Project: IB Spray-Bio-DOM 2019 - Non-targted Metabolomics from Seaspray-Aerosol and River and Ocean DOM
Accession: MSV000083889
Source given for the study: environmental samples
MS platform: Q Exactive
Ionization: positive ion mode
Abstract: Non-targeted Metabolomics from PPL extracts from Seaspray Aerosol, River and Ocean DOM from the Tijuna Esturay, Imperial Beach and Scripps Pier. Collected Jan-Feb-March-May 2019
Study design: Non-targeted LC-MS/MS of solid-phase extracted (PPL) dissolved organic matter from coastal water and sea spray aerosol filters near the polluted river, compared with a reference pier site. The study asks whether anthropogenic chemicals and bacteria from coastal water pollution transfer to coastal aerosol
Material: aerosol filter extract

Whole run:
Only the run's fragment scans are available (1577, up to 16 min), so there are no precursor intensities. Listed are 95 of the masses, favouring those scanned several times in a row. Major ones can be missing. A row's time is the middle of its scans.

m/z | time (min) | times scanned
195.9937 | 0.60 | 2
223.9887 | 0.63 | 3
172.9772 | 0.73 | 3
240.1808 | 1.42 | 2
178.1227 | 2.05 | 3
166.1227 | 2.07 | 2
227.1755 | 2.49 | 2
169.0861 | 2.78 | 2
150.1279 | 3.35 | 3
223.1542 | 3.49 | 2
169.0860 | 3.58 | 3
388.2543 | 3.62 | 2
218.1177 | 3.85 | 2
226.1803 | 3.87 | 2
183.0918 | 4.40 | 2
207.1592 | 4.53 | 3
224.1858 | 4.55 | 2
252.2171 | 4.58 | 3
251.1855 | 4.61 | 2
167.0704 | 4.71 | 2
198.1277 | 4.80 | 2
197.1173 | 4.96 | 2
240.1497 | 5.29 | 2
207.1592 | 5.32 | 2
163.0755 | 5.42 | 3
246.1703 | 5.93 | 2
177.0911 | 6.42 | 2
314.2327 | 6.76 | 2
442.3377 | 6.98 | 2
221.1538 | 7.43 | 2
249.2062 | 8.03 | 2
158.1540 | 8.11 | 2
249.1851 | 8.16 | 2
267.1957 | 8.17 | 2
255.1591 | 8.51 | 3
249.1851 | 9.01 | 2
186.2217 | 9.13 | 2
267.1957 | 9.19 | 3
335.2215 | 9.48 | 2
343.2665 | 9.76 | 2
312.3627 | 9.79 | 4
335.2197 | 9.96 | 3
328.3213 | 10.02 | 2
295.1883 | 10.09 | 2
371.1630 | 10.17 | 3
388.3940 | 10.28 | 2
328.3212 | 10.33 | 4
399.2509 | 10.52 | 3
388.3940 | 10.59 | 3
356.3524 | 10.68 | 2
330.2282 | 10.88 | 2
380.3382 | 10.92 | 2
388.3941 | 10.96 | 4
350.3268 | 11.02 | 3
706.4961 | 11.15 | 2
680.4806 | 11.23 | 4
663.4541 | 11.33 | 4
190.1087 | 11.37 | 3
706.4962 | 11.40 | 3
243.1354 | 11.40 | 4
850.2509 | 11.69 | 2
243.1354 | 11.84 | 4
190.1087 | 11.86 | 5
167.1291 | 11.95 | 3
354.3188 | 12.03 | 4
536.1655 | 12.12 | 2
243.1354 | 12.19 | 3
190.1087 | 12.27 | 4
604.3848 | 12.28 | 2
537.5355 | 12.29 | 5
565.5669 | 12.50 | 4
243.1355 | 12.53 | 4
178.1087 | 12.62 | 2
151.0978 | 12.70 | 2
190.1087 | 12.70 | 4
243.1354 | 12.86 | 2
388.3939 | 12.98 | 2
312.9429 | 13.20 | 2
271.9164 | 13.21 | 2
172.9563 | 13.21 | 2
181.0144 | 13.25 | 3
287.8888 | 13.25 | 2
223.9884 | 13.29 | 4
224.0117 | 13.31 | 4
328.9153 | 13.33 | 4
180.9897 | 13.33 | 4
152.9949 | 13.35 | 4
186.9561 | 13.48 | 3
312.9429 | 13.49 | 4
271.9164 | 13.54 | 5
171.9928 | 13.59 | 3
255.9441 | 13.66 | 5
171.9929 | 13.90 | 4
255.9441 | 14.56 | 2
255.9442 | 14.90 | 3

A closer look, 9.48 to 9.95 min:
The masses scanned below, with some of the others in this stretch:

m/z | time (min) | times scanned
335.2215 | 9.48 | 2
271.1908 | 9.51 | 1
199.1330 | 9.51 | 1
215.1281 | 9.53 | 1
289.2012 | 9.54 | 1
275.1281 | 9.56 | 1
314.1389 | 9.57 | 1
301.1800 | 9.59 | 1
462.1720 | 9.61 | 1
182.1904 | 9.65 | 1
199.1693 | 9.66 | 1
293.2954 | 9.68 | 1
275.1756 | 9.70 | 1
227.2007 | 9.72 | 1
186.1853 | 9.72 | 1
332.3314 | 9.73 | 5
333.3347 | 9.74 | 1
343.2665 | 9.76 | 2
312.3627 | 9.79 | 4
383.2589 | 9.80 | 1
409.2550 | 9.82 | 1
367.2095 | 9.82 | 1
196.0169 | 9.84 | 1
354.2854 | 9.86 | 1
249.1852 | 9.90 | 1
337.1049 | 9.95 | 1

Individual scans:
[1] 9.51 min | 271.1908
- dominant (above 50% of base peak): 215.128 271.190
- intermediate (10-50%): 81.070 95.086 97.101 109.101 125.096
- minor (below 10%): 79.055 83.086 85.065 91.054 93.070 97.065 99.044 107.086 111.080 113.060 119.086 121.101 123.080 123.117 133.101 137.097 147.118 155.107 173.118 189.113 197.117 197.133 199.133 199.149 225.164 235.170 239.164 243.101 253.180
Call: Ion formula C15H27O4+; adduct and structure open. (p = 0.94)

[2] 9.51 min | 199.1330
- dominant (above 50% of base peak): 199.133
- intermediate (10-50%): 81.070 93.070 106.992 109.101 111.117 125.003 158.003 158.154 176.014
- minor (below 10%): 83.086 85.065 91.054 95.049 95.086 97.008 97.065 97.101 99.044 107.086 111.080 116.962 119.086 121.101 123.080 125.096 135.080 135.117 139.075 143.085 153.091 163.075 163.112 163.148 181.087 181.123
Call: Mass differences fit H2O to 181.123, C2H6O to 153.091, CH2O2 + H2O to 135.117. Best ion formula, uncertain: C11H19O3+. (p = 0.79)

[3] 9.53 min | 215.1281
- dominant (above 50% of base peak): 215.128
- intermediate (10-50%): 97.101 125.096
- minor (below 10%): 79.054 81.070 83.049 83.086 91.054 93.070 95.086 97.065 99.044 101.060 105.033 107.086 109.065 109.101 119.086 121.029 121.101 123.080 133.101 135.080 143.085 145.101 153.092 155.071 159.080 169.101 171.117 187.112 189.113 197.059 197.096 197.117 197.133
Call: Level 3: related to the [M+H]+ ion of Azelaic acid, O=C(O)CCCCCCCC(=O)O, with +C2H2 (+26.0157 Da). Formula C11H18O4, [M+H]+. The formula is firmer than the structure.

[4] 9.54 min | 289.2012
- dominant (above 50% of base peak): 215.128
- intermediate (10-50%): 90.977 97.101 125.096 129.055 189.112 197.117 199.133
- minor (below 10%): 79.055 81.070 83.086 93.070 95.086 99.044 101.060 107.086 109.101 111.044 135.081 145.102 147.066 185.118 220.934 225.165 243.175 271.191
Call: Likely formula C15H28O5 ([M+H]+, ion C15H29O5+). (p = 0.96).
Possible structures for C15H28O5 [M+H]+ (probability): 1-O-butyl 9-O-(2-hydroxyethyl) nonanedioate, CCCCOC(=O)CCCCCCCC(=O)OCCO, p=0.17; something else, p=0.83

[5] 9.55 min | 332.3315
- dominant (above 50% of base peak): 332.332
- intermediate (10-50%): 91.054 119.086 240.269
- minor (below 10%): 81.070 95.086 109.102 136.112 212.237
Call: Ion formula C23H42N+; adduct and structure open. (p = 1.00)

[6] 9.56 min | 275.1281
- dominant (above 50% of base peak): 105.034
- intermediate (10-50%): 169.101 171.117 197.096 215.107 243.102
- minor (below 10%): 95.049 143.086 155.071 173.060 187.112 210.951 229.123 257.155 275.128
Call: Ion formula C16H19O4+; adduct and structure open. (p = 0.99)

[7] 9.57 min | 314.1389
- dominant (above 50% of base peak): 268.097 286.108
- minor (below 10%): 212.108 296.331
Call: Mass differences fit C2H4 to 286.108, C2H6O to 268.097. [M+H]+ of C18H19NO4; best candidate, uncertain: Coumarin 314, CCOC(=O)c1cc2cc3c4c(c2oc1=O)CCCN4CCC3. (p = 0.63). Class: Coumarins and derivatives.
Possible structures for C18H19NO4 [M+H]+ (probability): Coumarin 314, CCOC(=O)c1cc2cc3c4c(c2oc1=O)CCCN4CCC3, p=0.63; something else, p=0.37

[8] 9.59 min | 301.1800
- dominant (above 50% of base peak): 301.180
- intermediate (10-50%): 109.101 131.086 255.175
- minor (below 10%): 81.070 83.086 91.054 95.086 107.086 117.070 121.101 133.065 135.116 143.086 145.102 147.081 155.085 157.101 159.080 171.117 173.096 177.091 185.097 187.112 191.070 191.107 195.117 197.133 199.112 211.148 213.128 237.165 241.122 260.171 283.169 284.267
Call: Likely formula C19H24O3 ([M+H]+, ion C19H25O3+). (p = 0.96).
Possible structures for C19H24O3 [M+H]+ (probability): Angustanoic acid G, CC(=O)c1ccc2c(c1)CCC1C(C)(C(=O)O)CCCC21C, p=0.49; something else, p=0.51

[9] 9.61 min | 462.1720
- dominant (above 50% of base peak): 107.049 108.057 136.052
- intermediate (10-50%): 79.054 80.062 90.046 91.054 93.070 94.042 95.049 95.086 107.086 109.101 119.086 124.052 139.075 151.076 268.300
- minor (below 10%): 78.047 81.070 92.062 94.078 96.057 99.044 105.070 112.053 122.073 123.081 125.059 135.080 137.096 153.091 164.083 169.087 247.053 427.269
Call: Low-mass fragments fit 151.076 C9H11O2+, 107.049 C7H7O+, 95.049 C6H7O+, 91.054 C7H7+, 79.054 C6H7+. Tentative formulas, best first: C18H28N3O11+, score 0.38.

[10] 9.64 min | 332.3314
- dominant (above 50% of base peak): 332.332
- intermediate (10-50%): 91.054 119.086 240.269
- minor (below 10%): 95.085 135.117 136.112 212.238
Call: Ion formula C23H42N+; adduct and structure open. (p = 1.00) Class: Benzene and substituted derivatives.

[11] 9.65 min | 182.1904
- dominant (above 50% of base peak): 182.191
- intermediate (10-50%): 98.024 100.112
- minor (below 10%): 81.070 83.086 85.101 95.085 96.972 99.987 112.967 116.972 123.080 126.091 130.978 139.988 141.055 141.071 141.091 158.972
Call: Ion formula C12H24N+; adduct and structure open. (p = 0.94)

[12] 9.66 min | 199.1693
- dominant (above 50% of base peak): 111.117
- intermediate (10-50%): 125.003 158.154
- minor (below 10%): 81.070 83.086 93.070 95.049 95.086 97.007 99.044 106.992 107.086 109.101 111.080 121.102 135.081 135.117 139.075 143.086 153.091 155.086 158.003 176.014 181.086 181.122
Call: Ion formula C12H23O2+; adduct and structure open. (p = 0.97)

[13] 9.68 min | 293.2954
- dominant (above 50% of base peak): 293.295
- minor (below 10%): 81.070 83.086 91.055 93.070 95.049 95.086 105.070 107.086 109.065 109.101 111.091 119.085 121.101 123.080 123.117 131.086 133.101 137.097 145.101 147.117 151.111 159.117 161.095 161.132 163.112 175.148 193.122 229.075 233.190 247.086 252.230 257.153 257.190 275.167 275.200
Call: Ion formula C19H37N2+; adduct and structure open. This ion alone may not settle the call. (p = 0.92)

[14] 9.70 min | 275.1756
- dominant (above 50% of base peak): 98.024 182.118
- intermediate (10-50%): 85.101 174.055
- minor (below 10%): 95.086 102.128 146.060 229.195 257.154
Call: Likely formula C16H22N2O2 ([M+H]+, ion C16H23N2O2+). (p = 0.96) Class: Benzene and substituted derivatives.

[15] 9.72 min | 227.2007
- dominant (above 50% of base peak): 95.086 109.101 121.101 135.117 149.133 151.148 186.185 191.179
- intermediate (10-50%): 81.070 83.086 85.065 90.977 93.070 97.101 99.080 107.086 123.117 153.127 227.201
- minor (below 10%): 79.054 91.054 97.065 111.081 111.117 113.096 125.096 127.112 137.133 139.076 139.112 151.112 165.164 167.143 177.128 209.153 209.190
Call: Ion formula C14H27O2+; adduct and structure open. (p = 1.00)

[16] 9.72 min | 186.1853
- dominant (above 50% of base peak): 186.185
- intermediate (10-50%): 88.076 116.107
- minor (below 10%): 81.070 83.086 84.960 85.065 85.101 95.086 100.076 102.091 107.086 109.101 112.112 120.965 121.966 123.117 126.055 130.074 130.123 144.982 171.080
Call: Likely formula C11H23NO ([M+H]+, ion C11H24NO+). (p = 0.96).
Possible structures for C11H23NO [M+H]+ (probability): undecanamide, CCCCCCCCCCC(N)=O, p=0.49; something else, p=0.51

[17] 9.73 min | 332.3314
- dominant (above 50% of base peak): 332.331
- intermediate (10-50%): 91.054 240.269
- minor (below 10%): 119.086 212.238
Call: Ion formula C23H42N+; adduct and structure open. (p = 1.00) Class: Benzene and substituted derivatives.

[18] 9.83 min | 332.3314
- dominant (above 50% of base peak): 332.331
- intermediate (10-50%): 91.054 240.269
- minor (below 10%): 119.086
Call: [M]+ of C23H42N: Benzyl-dimethyl-tetradecylammonium, CCCCCCCCCCCCCC[N+](C)(C)Cc1ccccc1, or an isomer much like it. (p = 0.99)

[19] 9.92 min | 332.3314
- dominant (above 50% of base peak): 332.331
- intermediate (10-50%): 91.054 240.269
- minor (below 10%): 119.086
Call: [M]+ of C23H42N: Benzyl-dimethyl-tetradecylammonium, CCCCCCCCCCCCCC[N+](C)(C)Cc1ccccc1, or an isomer much like it. (p = 0.99) Class: Benzene and substituted derivatives.

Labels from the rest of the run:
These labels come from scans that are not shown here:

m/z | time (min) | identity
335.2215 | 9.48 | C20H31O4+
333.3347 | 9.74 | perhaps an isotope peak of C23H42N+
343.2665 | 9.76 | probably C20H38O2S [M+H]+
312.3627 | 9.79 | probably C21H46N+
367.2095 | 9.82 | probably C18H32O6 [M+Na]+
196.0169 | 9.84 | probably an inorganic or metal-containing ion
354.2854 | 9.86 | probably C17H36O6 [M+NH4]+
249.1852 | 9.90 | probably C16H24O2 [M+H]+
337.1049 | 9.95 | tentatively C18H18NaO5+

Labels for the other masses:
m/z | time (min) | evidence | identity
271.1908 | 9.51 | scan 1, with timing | probably [M+H-H2O]+ of the molecule that gives 289.2012 (C15H28O5)
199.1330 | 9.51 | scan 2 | tentatively C11H19O3+
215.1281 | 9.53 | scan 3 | probably C11H18O4 [M+H]+
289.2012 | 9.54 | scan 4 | probably C15H28O5 [M+H]+
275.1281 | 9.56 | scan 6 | C16H19O4+
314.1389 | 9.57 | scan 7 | tentatively Coumarin 314, C18H19NO4 [M+H]+, usually a lab contaminant
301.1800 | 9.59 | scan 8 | probably C19H24O3 [M+H]+
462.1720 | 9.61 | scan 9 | unassigned
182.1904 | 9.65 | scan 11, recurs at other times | C12H24N+ (perhaps background, or a peak's tail)
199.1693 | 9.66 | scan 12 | C12H23O2+
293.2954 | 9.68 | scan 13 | probably C19H37N2+
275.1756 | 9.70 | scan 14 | probably C16H22N2O2 [M+H]+
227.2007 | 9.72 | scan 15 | C14H27O2+
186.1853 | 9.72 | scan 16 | probably C11H23NO [M+H]+
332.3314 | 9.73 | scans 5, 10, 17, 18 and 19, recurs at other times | Benzyl-dimethyl-tetradecylammonium or an isomer, C23H42N [M]+, usually a lab contaminant (perhaps background, or a peak's tail)
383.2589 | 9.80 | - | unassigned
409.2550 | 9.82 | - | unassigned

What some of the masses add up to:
- At 9.54 min, 2 masses probably come from one molecule, C15H28O5: 289.2012 [M+H]+ and 271.1908 [M+H-H2O]+.